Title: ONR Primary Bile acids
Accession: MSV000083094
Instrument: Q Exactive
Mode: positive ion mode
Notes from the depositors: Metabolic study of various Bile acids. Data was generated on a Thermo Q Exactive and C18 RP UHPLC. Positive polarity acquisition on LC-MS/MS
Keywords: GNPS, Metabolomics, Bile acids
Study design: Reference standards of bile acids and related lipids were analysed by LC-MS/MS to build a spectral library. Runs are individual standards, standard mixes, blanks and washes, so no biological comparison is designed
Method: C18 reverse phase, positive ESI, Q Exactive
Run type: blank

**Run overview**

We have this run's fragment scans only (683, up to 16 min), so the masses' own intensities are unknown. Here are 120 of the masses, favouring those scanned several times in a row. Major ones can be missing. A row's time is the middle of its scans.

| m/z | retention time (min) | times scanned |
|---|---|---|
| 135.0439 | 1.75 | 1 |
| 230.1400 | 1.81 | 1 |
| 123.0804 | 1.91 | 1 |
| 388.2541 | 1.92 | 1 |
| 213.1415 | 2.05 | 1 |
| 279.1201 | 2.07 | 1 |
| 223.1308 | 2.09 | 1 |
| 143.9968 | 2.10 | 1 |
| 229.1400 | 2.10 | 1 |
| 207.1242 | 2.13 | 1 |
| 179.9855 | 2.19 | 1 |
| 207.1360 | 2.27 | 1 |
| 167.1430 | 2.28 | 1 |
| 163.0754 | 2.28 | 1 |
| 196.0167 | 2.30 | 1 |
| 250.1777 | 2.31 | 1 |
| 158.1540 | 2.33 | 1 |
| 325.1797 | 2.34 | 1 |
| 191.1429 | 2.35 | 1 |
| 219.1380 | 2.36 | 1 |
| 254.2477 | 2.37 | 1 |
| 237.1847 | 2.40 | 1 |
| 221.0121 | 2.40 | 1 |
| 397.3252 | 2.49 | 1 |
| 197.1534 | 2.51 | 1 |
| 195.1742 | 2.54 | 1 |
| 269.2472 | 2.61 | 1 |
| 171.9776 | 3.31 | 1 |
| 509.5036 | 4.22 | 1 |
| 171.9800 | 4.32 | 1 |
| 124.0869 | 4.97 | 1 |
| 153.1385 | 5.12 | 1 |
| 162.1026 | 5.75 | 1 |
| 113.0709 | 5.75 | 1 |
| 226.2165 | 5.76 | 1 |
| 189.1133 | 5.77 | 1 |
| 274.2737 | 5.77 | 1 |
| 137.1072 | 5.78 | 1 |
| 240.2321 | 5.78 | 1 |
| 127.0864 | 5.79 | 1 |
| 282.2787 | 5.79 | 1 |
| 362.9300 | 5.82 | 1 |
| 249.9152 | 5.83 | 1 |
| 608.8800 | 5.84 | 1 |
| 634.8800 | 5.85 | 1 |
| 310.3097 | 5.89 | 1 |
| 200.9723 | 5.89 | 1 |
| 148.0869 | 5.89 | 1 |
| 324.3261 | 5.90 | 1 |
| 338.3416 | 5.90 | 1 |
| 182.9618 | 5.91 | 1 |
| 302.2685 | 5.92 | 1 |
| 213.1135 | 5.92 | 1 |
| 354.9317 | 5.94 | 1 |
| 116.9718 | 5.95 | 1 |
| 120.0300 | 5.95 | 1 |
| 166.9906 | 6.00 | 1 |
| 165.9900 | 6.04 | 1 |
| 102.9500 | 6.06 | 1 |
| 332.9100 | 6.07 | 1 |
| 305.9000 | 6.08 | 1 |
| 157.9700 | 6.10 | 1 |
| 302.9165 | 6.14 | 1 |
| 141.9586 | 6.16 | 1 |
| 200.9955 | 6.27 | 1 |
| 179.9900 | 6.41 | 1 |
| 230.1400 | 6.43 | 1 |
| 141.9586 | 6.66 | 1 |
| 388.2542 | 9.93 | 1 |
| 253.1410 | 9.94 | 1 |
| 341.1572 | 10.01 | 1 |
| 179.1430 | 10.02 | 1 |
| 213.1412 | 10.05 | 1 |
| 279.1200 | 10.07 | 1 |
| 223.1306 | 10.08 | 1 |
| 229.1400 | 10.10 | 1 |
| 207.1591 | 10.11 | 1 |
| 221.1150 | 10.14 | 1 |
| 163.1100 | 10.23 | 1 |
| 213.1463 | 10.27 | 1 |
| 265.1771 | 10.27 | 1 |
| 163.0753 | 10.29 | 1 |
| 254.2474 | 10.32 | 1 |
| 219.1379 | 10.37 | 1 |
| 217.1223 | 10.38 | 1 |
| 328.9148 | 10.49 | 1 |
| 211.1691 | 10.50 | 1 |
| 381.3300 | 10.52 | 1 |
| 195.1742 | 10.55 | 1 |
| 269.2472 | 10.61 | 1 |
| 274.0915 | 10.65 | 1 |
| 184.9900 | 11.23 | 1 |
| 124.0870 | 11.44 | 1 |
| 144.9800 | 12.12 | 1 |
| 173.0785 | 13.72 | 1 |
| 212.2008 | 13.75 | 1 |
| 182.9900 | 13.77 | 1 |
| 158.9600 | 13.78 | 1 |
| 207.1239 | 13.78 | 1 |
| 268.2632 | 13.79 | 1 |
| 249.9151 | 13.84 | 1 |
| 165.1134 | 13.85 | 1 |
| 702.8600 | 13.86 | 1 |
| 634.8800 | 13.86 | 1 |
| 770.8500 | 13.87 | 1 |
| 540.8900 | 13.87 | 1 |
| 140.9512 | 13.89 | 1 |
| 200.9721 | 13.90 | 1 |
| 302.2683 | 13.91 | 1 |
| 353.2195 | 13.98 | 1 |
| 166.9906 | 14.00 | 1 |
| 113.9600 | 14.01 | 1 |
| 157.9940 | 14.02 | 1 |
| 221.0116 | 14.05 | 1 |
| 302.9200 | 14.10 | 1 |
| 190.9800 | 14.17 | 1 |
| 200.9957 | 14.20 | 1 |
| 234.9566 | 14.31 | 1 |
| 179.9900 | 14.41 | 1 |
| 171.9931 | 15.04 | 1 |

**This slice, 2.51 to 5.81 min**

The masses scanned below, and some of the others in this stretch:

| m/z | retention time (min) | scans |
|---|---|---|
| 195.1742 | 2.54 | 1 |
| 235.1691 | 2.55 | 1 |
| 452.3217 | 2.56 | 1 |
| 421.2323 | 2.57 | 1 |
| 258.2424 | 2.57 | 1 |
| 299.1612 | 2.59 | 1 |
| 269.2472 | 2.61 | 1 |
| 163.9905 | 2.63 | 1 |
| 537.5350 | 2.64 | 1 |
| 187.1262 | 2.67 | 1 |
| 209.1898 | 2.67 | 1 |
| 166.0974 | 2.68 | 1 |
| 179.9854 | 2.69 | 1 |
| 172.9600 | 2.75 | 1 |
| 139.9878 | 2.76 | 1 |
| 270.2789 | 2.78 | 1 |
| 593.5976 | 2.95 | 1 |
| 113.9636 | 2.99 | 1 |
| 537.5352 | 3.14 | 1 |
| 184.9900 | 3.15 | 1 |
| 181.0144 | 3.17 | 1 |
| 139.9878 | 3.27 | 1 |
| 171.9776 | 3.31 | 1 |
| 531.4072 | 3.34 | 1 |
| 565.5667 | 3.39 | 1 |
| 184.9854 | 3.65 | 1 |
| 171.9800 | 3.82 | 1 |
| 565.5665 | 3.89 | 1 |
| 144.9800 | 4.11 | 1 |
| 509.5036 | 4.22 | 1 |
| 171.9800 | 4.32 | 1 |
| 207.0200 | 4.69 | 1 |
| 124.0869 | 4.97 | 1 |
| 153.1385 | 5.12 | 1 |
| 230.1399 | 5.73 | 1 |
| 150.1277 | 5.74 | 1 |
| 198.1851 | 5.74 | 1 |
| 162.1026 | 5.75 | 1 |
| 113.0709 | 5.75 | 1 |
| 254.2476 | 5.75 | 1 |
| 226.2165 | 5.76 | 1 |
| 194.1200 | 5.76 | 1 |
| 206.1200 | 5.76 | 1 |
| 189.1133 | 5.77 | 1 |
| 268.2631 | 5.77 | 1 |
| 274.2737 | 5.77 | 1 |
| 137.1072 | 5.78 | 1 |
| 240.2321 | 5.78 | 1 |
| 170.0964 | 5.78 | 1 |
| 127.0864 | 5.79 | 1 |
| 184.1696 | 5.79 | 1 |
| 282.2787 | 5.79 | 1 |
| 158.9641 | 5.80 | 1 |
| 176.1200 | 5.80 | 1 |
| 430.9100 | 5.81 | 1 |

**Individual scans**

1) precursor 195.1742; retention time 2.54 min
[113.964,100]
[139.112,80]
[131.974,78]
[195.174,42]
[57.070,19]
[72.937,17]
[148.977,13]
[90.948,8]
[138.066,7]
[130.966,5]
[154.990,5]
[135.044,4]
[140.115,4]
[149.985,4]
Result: Precursor loses C4H8 to 139.112. Ion formula probably C13H23O+. This spectrum alone may not be enough to confirm it. Some main peaks are unassigned, so the spectrum may be mixed.

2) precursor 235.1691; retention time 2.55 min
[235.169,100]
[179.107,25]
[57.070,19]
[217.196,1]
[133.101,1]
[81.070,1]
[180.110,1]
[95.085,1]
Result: Precursor loses C4H8 to 179.107. Tentatively 3,5-Ditert-butyl-4-hydroxybenzaldehyde, CC(C)(C)c1cc(C=O)cc(C(C)(C)C)c1O or a related isomer (C15H22O2, [M+H]+).
Possible structures for C15H22O2 [M+H]+ (probability): 3,5-Ditert-butyl-4-hydroxybenzaldehyde, CC(C)(C)c1cc(C=O)cc(C(C)(C)C)c1O 0.44 | 3,5-Di-tert-butylsalicylaldehyde, CC(C)(C)c1cc(C=O)c(O)c(C(C)(C)C)c1 0.06 | other 0.50

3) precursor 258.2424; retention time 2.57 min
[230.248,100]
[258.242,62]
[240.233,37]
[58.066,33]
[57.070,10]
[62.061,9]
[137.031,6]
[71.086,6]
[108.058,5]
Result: C15H32NO2+; most likely C15H31NO2 as [M+H]+. No structure assigned.
Possible structures for C15H31NO2 [M+H]+ (probability): CCCCCCCCCCCCN(C=O)CCO (in silico) 0.20 | other 0.80

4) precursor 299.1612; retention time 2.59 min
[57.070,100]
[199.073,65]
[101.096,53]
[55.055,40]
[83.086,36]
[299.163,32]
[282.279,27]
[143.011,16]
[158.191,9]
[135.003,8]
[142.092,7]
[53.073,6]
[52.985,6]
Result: C12H27O6P, seen as [M+H]+. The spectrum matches Bis(2-butoxyethyl) hydrogen phosphate, CCCCOCCOP(=O)(O)OCCOCCCC (MSI level 2). A positional isomer or stereoisomer could give the same spectrum.

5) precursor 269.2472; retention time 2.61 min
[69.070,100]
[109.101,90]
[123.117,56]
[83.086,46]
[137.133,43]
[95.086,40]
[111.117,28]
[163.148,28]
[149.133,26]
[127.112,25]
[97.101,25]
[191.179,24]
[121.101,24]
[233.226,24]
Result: C17H33O2+; most likely C17H32O2 as [M+H]+. No structure assigned.
Possible structures for C17H32O2 [M+H]+ (probability): CC(O)CC1C(C)(O)CCC2C(C)(C)CCCC21C 0.16 | other 0.84

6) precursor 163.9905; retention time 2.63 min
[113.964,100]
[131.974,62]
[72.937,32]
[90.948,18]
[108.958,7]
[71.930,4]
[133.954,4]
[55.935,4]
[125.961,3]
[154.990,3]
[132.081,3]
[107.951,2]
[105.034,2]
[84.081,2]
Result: Reads as inorganic or metal-containing ion.

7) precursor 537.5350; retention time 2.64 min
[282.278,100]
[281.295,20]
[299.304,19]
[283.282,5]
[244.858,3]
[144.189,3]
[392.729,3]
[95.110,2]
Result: Tentatively N-[2-(hexadecanoylamino)ethyl]hexadecanamide, CCCCCCCCCCCCCCCC(=O)NCCNC(=O)CCCCCCCCCCCCCCC or a related isomer (C34H68N2O2, [M+H]+). Likely class: Fatty Acyls.

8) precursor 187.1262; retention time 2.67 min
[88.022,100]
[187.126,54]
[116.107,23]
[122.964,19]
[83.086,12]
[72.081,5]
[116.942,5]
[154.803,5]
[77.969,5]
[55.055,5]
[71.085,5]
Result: [M+H]+ of C9H18N2S; best candidate, uncertain: 3-cyclohexyl-1,1-dimethylthiourea, CN(C)C(=S)NC1CCCCC1.
Possible structures for C9H18N2S [M+H]+ (probability): 3-cyclohexyl-1,1-dimethylthiourea, CN(C)C(=S)NC1CCCCC1 0.59 | other 0.41

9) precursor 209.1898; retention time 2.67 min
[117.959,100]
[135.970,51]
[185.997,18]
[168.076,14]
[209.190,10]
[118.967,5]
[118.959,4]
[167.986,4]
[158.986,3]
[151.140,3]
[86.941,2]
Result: Reads as inorganic or metal-containing ion.

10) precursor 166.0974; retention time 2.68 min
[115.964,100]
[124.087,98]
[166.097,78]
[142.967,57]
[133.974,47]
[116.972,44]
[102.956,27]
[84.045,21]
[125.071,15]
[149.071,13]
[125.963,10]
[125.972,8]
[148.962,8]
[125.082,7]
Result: Precursor loses NH3 to 149.071, C2H2O to 124.087. C8H12N3O+; most likely C8H11N3O as [M+H]+. No structure assigned. Some main peaks are unassigned, so the spectrum may be mixed.

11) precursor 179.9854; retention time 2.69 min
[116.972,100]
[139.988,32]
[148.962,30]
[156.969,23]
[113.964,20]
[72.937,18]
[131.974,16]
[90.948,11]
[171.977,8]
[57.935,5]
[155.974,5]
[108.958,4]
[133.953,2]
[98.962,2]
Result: Likely iron adduct ion: FeC5H6N3O+.

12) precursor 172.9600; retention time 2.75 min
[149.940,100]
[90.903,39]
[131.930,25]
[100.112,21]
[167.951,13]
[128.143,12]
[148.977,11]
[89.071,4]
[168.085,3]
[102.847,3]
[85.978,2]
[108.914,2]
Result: Reads as inorganic or metal-containing ion.

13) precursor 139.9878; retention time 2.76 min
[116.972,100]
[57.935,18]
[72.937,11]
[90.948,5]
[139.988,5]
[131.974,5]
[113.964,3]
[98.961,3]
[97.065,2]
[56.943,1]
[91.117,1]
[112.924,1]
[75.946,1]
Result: Reads as inorganic or metal-containing ion.

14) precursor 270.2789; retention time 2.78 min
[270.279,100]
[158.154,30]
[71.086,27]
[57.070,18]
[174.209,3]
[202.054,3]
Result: C17H36NO+; most likely C17H35NO as [M+H]+. No structure assigned.
Possible structures for C17H35NO [M+H]+ (probability): N,N-bis(2-ethylhexyl)formamide, CCCCC(CC)CN(C=O)CC(CC)CCCC 0.15 | N,N-dioctylformamide, CCCCCCCCN(C=O)CCCCCCCC 0.06 | N-octylnonanamide, CCCCCCCCNC(=O)CCCCCCCC 0.04 | other 0.75

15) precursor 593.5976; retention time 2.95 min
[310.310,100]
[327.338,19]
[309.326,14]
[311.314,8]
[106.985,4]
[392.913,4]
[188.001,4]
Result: Tentatively CCCCCCCCCCCCCCCCCC(=O)NCCNC(=O)CCCCCCCCCCCCCCCCC or a related isomer (C38H76N2O2, [M+H]+). Likely class: Fatty Acyls.
Possible structures for C38H76N2O2 [M+H]+ (probability): CCCCCCCCCCCCCCCCCC(=O)NCCNC(=O)CCCCCCCCCCCCCCCCC 0.44 | other 0.56

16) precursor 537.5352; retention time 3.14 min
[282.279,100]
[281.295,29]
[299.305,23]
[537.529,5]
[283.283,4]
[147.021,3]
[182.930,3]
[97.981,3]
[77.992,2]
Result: Tentatively N-[2-(hexadecanoylamino)ethyl]hexadecanamide, CCCCCCCCCCCCCCCC(=O)NCCNC(=O)CCCCCCCCCCCCCCC or a related isomer (C34H68N2O2, [M+H]+). Likely class: Fatty Acyls.

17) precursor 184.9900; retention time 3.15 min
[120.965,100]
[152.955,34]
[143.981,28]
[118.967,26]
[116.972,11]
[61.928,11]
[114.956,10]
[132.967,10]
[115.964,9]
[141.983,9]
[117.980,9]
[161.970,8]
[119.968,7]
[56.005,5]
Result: Reads as inorganic or metal-containing ion.

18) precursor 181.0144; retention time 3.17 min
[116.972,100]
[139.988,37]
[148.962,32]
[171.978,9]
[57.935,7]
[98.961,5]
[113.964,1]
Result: Reads as inorganic or metal-containing ion.

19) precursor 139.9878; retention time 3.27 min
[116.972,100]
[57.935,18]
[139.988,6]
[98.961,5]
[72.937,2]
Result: Reads as inorganic or metal-containing ion.

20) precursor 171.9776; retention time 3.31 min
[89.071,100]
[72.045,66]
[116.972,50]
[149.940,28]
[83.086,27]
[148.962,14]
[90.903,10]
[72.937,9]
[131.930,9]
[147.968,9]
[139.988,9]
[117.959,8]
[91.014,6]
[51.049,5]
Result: Unknown.

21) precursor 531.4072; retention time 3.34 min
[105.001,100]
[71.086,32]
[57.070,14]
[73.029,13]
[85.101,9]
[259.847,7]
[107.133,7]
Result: [M+H]+ of C30H58O5S; probably CCCCCCCCCCCCOC(=O)CCSCCC(=O)OCCCCCCC(O)CCCCC or a near isomer. Likely class: Carboxylic acids and derivatives.

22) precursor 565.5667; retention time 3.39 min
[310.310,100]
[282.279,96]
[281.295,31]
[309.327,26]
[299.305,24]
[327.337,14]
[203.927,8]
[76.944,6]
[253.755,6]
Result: C36H73N2O2+; most likely C36H72N2O2 as [M+H]+. No structure assigned. Likely class: Fatty Acyls.
Possible structures for C36H72N2O2 [M+H]+ (probability): N-[2-(hexadecanoylamino)ethyl]octadecanamide, CCCCCCCCCCCCCCCCCC(=O)NCCNC(=O)CCCCCCCCCCCCCCC 0.51 | other 0.49

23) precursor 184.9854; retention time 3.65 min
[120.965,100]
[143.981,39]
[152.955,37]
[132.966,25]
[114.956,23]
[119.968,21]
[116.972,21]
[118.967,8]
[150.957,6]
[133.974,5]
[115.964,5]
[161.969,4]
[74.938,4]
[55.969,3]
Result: Reads as inorganic or metal-containing ion.

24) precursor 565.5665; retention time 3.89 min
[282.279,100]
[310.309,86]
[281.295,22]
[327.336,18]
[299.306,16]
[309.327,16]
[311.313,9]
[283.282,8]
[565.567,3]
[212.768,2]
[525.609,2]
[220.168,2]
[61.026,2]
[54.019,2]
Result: C36H73N2O2+; most likely C36H72N2O2 as [M+H]+. No structure assigned. Likely class: Fatty Acyls.
Possible structures for C36H72N2O2 [M+H]+ (probability): N-[2-(hexadecanoylamino)ethyl]octadecanamide, CCCCCCCCCCCCCCCCCC(=O)NCCNC(=O)CCCCCCCCCCCCCCC 0.51 | other 0.49

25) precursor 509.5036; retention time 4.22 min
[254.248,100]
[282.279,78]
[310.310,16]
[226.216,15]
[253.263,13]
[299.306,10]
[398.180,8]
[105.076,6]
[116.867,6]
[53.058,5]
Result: C32H65N2O2+; most likely C32H64N2O2 as [M+H]+. No structure assigned. Likely class: Fatty Acyls.
Possible structures for C32H64N2O2 [M+H]+ (probability): N-[2-(tetradecanoylamino)ethyl]hexadecanamide, CCCCCCCCCCCCCCCC(=O)NCCNC(=O)CCCCCCCCCCCCC 0.50 | other 0.50

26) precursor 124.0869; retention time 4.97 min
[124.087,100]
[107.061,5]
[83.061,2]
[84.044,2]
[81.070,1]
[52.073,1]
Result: Composition C6H10N3+; not identified further.

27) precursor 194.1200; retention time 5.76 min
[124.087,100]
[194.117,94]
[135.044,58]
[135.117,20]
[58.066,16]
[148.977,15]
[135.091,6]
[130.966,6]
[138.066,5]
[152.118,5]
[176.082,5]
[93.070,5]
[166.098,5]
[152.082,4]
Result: C11H16NO2+; most likely C11H15NO2 as [M+H]+. No structure assigned.

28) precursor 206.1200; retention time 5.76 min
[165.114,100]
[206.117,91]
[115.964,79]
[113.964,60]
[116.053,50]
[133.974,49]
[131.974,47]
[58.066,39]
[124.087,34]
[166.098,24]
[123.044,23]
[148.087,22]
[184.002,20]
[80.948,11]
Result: Not annotated.

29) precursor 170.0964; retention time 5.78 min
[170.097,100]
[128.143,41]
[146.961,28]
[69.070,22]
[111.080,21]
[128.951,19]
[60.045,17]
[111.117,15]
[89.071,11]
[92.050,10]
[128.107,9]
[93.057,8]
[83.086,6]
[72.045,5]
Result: Precursor loses C6H6 to 92.050. Composition C12H12N+; not identified further.

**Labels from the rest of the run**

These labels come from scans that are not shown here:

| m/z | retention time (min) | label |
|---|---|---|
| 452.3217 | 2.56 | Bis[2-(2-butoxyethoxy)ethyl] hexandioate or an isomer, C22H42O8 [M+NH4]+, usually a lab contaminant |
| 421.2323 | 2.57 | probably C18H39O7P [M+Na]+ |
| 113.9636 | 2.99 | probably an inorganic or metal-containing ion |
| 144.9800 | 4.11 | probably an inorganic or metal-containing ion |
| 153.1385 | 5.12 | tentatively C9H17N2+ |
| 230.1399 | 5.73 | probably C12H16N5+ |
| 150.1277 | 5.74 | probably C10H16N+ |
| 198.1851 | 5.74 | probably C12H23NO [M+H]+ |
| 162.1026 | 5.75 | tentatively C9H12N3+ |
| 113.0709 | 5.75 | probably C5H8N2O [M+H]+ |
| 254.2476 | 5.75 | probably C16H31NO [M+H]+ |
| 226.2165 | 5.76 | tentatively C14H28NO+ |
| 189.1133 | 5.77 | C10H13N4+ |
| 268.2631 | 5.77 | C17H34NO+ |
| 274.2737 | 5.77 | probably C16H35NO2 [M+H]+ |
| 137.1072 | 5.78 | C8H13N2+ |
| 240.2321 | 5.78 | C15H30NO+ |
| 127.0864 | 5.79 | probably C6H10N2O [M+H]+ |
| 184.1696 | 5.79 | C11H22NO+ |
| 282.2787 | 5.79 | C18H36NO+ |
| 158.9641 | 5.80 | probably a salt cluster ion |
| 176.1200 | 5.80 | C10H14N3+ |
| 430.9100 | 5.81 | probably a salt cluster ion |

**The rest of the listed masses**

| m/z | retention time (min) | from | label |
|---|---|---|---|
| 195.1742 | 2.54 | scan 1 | tentatively C13H23O+ (the spectrum may be mixed) |
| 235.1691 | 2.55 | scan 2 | tentatively 3,5-Ditert-butyl-4-hydroxybenzaldehyde or an isomer, C15H22O2 [M+H]+, usually a lab contaminant |
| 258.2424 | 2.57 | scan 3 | probably C15H31NO2 [M+H]+ |
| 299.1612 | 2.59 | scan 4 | putatively Bis(2-butoxyethyl) hydrogen phosphate, C12H27O6P [M+H]+, usually a lab contaminant |
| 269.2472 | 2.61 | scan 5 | probably C17H32O2 [M+H]+ |
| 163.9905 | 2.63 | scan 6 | probably an inorganic or metal-containing ion |
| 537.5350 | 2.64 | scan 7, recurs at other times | tentatively N-[2-(hexadecanoylamino)ethyl]hexadecanamide or an isomer, C34H68N2O2 [M+H]+, usually a lab contaminant (perhaps background, or a peak's tail) |
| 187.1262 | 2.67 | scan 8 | tentatively 3-cyclohexyl-1,1-dimethylthiourea, C9H18N2S [M+H]+ |
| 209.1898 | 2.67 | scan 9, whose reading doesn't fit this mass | no label |
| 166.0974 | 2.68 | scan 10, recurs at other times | probably C8H11N3O [M+H]+ (the spectrum may be mixed) (perhaps background, or a peak's tail) |
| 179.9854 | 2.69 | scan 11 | probably an iron adduct ion |
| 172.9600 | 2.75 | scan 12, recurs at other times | probably an inorganic or metal-containing ion (perhaps background, or a peak's tail) |
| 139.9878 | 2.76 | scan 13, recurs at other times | probably an inorganic or metal-containing ion (perhaps background, or a peak's tail) |
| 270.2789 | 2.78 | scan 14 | probably C17H35NO [M+H]+ |
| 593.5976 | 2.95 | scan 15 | tentatively CCCCCCCCCCCCCCCCCC(=O)NCCNC(=O)CCCCCCCCCCCCCCCCC or an isomer, C38H76N2O2 [M+H]+, usually a lab contaminant |
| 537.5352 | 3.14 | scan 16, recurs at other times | tentatively N-[2-(hexadecanoylamino)ethyl]hexadecanamide or an isomer, C34H68N2O2 [M+H]+, usually a lab contaminant (perhaps background, or a peak's tail) |
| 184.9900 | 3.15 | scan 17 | probably an inorganic or metal-containing ion |
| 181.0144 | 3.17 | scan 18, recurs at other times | probably an inorganic or metal-containing ion (perhaps background, or a peak's tail) |
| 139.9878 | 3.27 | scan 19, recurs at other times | probably an inorganic or metal-containing ion (perhaps background, or a peak's tail) |
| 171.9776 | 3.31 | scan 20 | no label |
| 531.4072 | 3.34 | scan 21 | likely CCCCCCCCCCCCOC(=O)CCSCCC(=O)OCCCCCCC(O)CCCCC or an isomer, C30H58O5S [M+H]+, usually a lab contaminant |
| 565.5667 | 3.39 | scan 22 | probably C36H72N2O2 [M+H]+ |
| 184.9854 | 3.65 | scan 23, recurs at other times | probably an inorganic or metal-containing ion (perhaps background, or a peak's tail) |
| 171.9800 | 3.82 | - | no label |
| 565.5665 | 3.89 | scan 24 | probably C36H72N2O2 [M+H]+ |
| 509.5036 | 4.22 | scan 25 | probably C32H64N2O2 [M+H]+ |
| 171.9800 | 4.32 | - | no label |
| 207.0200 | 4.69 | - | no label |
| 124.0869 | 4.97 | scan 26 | C6H10N3+ |
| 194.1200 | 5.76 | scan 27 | probably C11H15NO2 [M+H]+ |
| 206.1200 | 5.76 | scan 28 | no label |
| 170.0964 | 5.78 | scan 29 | probably C12H12N+ |